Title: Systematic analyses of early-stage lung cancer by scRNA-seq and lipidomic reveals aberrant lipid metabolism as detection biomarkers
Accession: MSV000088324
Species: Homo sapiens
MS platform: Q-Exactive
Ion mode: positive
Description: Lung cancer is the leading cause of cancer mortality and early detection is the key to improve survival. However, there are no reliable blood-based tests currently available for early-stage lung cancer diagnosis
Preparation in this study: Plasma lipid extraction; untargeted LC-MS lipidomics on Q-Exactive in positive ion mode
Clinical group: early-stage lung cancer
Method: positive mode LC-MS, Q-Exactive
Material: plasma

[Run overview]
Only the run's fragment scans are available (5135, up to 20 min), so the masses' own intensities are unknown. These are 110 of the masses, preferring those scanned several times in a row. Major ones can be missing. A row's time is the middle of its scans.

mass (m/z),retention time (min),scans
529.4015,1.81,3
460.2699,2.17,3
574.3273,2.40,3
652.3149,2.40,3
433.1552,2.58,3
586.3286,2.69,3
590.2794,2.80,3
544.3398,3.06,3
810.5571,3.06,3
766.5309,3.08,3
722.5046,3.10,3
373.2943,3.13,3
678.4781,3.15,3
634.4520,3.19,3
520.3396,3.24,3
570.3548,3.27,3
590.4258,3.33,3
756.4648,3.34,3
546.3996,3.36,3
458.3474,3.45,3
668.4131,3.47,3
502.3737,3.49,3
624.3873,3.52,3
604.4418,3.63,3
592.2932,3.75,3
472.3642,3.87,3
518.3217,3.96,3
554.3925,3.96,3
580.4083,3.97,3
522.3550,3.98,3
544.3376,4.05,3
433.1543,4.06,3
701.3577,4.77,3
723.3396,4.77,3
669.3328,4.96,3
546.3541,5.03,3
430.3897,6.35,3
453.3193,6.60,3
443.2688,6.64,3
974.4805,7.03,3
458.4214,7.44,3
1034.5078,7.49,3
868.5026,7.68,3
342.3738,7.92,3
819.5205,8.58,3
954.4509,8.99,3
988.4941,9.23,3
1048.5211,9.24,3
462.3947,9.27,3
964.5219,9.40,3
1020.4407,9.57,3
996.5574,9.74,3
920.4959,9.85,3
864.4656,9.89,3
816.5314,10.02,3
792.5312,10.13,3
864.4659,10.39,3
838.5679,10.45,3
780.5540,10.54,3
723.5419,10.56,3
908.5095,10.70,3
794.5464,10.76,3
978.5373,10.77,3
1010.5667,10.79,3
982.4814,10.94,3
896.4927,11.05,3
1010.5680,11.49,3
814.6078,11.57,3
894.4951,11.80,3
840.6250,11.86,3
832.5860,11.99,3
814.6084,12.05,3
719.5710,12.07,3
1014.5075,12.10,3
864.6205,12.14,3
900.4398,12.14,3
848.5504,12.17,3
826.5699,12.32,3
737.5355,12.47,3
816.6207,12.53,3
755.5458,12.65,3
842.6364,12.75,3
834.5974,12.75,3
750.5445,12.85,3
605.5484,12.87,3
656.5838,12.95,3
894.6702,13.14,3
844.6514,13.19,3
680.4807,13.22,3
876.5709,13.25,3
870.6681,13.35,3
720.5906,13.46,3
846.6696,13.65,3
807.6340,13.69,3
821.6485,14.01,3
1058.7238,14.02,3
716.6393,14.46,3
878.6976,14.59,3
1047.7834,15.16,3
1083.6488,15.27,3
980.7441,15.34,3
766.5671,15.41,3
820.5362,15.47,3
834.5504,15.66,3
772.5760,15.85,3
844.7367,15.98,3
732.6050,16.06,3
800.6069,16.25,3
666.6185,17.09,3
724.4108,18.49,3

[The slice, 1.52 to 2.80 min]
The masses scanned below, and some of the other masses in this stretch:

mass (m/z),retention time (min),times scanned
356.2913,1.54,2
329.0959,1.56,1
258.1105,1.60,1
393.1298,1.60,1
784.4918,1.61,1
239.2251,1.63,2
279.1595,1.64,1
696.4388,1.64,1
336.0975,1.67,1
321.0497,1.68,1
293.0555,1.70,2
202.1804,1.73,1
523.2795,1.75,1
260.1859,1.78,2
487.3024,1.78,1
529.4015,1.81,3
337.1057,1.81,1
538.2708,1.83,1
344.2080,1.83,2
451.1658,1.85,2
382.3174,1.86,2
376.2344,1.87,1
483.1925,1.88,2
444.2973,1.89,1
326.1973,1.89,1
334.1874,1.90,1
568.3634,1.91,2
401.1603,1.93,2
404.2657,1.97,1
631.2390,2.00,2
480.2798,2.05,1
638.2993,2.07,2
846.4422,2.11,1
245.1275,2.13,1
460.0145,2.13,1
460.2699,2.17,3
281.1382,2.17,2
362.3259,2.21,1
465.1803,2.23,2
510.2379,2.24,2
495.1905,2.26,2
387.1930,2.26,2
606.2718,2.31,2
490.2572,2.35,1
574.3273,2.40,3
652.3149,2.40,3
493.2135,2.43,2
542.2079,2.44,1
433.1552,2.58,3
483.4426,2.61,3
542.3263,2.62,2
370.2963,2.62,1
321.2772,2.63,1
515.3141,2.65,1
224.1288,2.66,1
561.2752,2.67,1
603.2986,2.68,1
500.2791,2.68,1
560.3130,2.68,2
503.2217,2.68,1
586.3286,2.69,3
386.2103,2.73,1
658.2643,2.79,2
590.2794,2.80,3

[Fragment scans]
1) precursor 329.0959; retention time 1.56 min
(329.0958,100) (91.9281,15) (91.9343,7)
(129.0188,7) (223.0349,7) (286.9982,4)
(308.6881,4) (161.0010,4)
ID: The ion is C11H18N2NaO8+. This ion alone may not settle the call.

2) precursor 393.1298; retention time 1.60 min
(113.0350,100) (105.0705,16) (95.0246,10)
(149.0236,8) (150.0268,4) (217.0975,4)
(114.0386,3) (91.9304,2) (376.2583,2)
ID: C18H21N2O8+; most likely C18H20N2O8 as [M+H]+. No structure assigned.
Peaks:
  95.0246 C4H3N2O+
  105.0705 C8H9+
  113.0350 C4H5N2O2+
  149.0236 C8H5O3+
Chance of each structure for C18H20N2O8 [M+H]+:
  CC(c1ccccc1)n1cncc1C(=O)OC1OC(C(=O)O)C(O)C(O)C1O (in silico) (0.14)
  not listed (0.86)

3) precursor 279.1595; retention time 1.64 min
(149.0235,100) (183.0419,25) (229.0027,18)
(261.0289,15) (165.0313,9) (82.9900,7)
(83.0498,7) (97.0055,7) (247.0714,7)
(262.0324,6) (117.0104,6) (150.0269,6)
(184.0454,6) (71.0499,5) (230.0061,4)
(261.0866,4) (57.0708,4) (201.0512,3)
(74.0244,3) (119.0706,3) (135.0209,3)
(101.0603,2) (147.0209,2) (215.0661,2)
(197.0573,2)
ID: C16H23O4+; most likely C16H22O4 as [M+H]+. No structure assigned. Class: Benzene and substituted derivatives.
Peaks:
  71.0499 C4H7O+
  83.0498 C5H7O+
  149.0235 C8H5O3+
Chance of each structure for C16H22O4 [M+H]+:
  Dibutyl phthalate, CCCCOC(=O)c1ccccc1C(=O)OCCCC (0.28)
  Diisobutyl phthalate, CC(C)COC(=O)c1ccccc1C(=O)OCC(C)C (0.06)
  Octyl hydrogen phthalate, CCCCCCCCOC(=O)c1ccccc1C(=O)O (0.03)
  not listed (0.63)

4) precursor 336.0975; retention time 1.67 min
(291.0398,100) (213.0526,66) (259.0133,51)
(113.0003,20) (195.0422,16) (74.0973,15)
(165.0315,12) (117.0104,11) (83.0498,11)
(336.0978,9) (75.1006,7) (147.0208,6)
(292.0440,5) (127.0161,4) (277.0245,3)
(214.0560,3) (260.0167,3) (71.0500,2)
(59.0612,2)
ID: Neutral losses: C2H7N to 291.0398. Low-mass fragments fit 74.0973 C4H12N+. Formula: undetermined. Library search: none.

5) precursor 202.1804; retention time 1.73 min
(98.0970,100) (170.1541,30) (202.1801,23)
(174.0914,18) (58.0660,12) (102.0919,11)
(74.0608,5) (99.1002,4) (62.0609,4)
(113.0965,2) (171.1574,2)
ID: C11H24NO2+; most likely C11H23NO2 as [M+H]+. No structure assigned.
Peaks:
  58.0660 C3H8N+
  74.0608 C3H8NO+
  98.0970 C6H12N+
  102.0919 C5H12NO+
  170.1541 C10H20NO+ (CH4O lost)
  202.1801 C11H24NO2+ precursor

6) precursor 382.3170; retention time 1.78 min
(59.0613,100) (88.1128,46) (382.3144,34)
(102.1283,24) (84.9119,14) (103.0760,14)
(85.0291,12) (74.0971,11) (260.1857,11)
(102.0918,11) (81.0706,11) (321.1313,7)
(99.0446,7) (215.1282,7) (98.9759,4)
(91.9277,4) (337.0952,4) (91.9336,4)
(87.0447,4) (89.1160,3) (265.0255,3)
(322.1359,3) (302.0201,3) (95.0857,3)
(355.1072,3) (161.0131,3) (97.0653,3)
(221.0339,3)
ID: Low-mass fragments fit 102.1283 C6H16N+, 88.1128 C5H14N+, 85.0291 C4H5O2+, 81.0706 C6H9+, 74.0971 C4H12N+, 59.0613 C2H7N2+. Tentative formulas, best first: C20H40N5O2+, score 0.11. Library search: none.

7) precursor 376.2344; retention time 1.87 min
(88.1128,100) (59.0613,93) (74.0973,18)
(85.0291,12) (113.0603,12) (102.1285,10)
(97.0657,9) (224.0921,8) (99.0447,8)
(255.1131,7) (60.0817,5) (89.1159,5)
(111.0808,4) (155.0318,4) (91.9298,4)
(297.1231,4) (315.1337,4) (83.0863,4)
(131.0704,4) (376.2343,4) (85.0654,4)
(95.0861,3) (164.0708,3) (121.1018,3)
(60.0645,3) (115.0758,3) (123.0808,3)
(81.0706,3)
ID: Low-mass fragments fit 102.1285 C6H16N+, 88.1128 C5H14N+, 85.0291 C4H5O2+, 74.0973 C4H12N+, 60.0817 C3H10N+, 59.0613 C2H7N2+. Tentative formulas, best first: C19H30N5O3+, score 0.11. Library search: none.

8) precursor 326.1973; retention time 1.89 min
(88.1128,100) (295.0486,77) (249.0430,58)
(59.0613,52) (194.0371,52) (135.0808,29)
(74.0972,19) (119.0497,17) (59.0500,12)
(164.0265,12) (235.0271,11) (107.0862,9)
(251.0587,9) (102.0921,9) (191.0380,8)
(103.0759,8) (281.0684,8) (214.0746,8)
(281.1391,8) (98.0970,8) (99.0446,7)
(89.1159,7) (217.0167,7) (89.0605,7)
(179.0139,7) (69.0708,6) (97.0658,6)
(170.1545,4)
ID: Low-mass fragments fit 107.0862 C8H11+, 98.0970 C6H12N+, 97.0658 C6H9O+, 89.0605 C4H9O2+, 88.1128 C5H14N+, 74.0972 C4H12N+, 69.0708 C5H9+, 59.0613 C2H7N2+, 59.0500 C3H7O+. Formula: undetermined. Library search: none.

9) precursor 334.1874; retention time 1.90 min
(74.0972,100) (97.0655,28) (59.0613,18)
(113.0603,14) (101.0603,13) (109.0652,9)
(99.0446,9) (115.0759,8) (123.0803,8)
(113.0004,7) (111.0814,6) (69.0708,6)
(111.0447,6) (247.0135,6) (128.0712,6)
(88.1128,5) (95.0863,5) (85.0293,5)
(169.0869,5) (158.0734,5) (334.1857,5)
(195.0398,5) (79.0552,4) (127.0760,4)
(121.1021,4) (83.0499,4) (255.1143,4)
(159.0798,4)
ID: The ion is C15H28NO7+.
Peaks:
  69.0708 C5H9+
  79.0552 C6H7+
  83.0499 C5H7O+
  85.0293 C4H5O2+
  95.0863 C7H11+
  97.0655 C6H9O+
  99.0446 C5H7O2+
  101.0603 C5H9O2+
  109.0652 C7H9O+
  111.0447 C6H7O2+
  111.0814 C7H11O+
  113.0603 C6H9O2+
  115.0759 C6H11O2+
  121.1021 C9H13+
  123.0803 C8H11O+
  127.0760 C7H11O2+
  169.0869 C9H13O3+
  334.1857 C15H28NO7+ precursor

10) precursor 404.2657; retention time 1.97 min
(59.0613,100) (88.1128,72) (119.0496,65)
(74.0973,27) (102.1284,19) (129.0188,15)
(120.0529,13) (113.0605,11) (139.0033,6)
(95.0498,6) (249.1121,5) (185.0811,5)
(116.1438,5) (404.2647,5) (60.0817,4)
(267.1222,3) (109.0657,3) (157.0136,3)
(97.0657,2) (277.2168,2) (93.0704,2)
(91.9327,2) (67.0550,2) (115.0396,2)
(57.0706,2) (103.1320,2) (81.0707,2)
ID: Low-mass fragments fit 102.1284 C6H16N+, 88.1128 C5H14N+, 74.0973 C4H12N+, 59.0613 C2H7N2+. Formula: undetermined. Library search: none.

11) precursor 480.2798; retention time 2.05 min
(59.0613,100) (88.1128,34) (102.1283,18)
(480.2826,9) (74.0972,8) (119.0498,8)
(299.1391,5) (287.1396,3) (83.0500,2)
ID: Low-mass fragments fit 102.1283 C6H16N+, 88.1128 C5H14N+, 74.0972 C4H12N+, 59.0613 C2H7N2+. Formula: undetermined. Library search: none.

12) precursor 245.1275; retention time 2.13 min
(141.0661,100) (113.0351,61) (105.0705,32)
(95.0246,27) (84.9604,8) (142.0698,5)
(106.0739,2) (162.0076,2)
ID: C14H16N2O2, seen as [M+H]+; assigned to Etomidate, CCOC(=O)c1cncn1C(C)c1ccccc1. Class: Azoles.
Peaks:
  95.0246 C4H3N2O+
  105.0705 C8H9+ (*C(C)c1ccccc1)
  113.0351 C4H5N2O2+
  141.0661 C6H9N2O2+ (*n1cncc1C(=O)OCC)
Chance of each structure for C14H16N2O2 [M+H]+:
  Etomidate, CCOC(=O)c1cncn1C(C)c1ccccc1 (0.91)
  not listed (0.09)

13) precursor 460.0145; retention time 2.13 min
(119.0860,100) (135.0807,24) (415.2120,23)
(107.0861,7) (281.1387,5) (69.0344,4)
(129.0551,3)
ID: Low-mass fragments fit 119.0860 C9H11+, 107.0861 C8H11+. Formula: undetermined. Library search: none.

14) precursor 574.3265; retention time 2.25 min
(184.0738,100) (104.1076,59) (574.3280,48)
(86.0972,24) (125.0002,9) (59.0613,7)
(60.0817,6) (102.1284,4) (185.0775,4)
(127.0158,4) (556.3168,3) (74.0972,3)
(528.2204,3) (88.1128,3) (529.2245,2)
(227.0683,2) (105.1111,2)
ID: Best ion formula, uncertain: C26H54ClNO8P+. A better scan would help confirm this.
Peaks:
  60.0817 C3H10N+
  86.0972 C5H12N+
  102.1284 C6H16N+
  104.1076 C5H14NO+
  574.3280 C26H54ClNO8P+ precursor
Chance of each structure for C26H54ClNO8P [M]+:
  CCCCCCCCC(O)C(Cl)CCCCCCCC(=O)OC(CO)CO[P+]([O-])(O)OCC[N+](C)(C)C (0.10)
  not listed (0.90)

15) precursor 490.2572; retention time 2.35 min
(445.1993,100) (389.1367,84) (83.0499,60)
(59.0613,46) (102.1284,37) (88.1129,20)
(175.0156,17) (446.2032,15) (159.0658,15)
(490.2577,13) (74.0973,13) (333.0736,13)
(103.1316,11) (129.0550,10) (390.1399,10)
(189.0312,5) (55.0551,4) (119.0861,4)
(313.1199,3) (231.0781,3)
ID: Neutral losses: C2H7N to 445.1993. Low-mass fragments fit 102.1284 C6H16N+, 88.1129 C5H14N+, 74.0973 C4H12N+, 59.0613 C2H7N2+. Formula: undetermined. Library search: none.

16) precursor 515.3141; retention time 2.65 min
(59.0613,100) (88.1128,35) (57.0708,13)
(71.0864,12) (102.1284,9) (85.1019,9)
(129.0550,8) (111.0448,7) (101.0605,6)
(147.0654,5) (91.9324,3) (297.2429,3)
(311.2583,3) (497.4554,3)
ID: Best ion formula, uncertain: C29H48KO5+. This ion alone may not settle the call. Much of the strong signal is not assigned to this ion.

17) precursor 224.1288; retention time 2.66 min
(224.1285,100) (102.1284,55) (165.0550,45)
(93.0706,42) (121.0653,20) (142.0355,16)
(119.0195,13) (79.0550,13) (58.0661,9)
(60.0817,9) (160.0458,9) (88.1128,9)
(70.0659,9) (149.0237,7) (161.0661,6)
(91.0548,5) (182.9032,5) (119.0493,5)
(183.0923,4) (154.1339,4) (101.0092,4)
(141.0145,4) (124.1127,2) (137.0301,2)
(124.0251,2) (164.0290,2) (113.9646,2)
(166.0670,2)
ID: The ion is C12H18NO3+.
Peaks:
  58.0661 C3H8N+
  60.0817 C3H10N+
  70.0659 C4H8N+
  79.0550 C6H7+
  88.1128 C5H14N+
  91.0548 C7H7+
  93.0706 C7H9+
  119.0493 C8H7O+
  121.0653 C8H9O+
  165.0550 C9H9O3+ (C3H9N lost)
  224.1285 C12H18NO3+ precursor

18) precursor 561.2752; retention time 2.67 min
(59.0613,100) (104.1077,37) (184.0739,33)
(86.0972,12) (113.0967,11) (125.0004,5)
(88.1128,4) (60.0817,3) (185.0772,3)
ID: Low-mass fragments fit 104.1077 C5H14NO+, 86.0972 C5H12N+, 59.0613 C2H7N2+. Commonly read as 104.1077 (choline), though other structures fit. Formula: undetermined. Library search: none.

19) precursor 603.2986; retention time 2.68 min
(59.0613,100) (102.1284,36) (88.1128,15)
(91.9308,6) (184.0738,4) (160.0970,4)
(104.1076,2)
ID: Low-mass fragments fit 102.1284 C6H16N+, 88.1128 C5H14N+, 59.0613 C2H7N2+. Formula: undetermined. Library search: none.

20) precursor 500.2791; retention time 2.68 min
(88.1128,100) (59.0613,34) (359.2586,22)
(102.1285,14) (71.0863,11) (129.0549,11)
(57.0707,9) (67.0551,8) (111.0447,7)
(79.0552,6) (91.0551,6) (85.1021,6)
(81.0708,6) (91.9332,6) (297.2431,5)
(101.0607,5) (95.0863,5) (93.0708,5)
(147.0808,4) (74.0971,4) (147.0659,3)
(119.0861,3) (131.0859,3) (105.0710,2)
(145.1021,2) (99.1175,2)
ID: Tentatively the lipid LPE 20:5 (C25H42NO7P, [M+H]+).
Peaks:
  57.0707 C4H9+
  67.0551 C5H7+
  71.0863 C5H11+
  79.0552 C6H7+
  81.0708 C6H9+
  85.1021 C6H13+
  88.1128 C5H14N+
  91.0551 C7H7+
  93.0708 C7H9+
  95.0863 C7H11+
  101.0607 C5H9O2+
  102.1285 C6H16N+
  111.0447 C6H7O2+
  129.0549 C6H9O3+
  147.0808 C10H11O+
  297.2431 C18H33O3+
  359.2586 C23H35O3+

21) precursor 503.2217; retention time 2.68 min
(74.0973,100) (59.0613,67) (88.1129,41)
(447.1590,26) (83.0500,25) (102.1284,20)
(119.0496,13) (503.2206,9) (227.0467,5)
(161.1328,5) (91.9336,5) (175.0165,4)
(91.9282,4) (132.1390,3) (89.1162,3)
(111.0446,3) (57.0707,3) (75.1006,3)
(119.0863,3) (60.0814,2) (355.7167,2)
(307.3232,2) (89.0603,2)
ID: Neutral losses: C4H8 to 447.1590. Low-mass fragments fit 102.1284 C6H16N+, 88.1129 C5H14N+, 74.0973 C4H12N+, 59.0613 C2H7N2+. Formula: undetermined. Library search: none.

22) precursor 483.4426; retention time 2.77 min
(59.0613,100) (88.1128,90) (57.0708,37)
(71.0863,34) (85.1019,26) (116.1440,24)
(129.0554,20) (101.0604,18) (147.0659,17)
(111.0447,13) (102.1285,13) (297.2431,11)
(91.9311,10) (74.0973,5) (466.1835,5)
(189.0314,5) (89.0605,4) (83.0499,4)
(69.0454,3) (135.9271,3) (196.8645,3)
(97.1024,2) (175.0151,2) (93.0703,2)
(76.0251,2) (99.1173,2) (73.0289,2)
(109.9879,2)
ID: The ion is C30H59O4+. A better scan would help confirm this. Much of the strong signal is not assigned to this ion.

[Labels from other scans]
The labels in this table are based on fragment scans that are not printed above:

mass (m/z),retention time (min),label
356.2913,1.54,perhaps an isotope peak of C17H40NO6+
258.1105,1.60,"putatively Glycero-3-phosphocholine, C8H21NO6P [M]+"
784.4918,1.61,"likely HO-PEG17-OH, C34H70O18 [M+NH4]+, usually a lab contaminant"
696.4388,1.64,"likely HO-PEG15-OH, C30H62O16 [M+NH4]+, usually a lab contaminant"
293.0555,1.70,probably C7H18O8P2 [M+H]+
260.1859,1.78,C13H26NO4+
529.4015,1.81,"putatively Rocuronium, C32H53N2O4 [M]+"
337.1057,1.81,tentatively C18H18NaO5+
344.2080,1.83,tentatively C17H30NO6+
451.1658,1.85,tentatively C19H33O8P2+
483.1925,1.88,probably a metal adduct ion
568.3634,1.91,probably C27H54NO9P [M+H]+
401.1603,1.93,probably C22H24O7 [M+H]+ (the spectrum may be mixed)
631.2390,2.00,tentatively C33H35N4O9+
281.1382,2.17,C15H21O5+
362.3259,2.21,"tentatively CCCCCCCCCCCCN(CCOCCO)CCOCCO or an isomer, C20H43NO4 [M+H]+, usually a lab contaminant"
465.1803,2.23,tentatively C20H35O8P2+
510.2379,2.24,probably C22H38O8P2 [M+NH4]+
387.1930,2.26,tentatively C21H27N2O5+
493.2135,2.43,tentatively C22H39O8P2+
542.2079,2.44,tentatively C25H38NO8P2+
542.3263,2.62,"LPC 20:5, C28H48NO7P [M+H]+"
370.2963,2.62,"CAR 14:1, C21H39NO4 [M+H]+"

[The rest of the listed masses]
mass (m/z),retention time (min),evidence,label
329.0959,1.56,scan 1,probably C11H18N2NaO8+
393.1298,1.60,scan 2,probably C18H20N2O8 [M+H]+
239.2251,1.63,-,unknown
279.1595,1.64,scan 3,probably C16H22O4 [M+H]+
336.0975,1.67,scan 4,unknown
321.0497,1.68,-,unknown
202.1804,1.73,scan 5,probably C11H23NO2 [M+H]+
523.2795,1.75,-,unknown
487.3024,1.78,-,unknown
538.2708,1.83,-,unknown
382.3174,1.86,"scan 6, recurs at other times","unknown (perhaps background, or a peak's tail)"
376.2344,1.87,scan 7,unknown
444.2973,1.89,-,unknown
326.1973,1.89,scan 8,unknown
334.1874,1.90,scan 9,C15H28NO7+
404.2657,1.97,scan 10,unknown
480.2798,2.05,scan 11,unknown
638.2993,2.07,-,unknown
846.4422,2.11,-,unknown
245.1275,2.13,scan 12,"Etomidate, C14H16N2O2 [M+H]+"
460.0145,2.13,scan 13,unknown
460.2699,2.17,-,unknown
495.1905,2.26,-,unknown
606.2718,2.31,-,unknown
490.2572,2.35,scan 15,unknown
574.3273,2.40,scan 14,tentatively C26H54ClNO8P+
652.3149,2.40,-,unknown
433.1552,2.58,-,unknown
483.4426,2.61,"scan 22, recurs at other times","probably C30H59O4+ (the spectrum may be mixed) (perhaps background, or a peak's tail)"
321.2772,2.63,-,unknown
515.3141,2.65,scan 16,tentatively C29H48KO5+ (the spectrum may be mixed)
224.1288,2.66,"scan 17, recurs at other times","C12H18NO3+ (perhaps background, or a peak's tail)"
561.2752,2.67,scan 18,unknown
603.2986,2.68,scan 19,unknown
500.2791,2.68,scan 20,"tentatively LPE 20:5, C25H42NO7P [M+H]+"
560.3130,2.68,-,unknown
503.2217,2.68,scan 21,unknown
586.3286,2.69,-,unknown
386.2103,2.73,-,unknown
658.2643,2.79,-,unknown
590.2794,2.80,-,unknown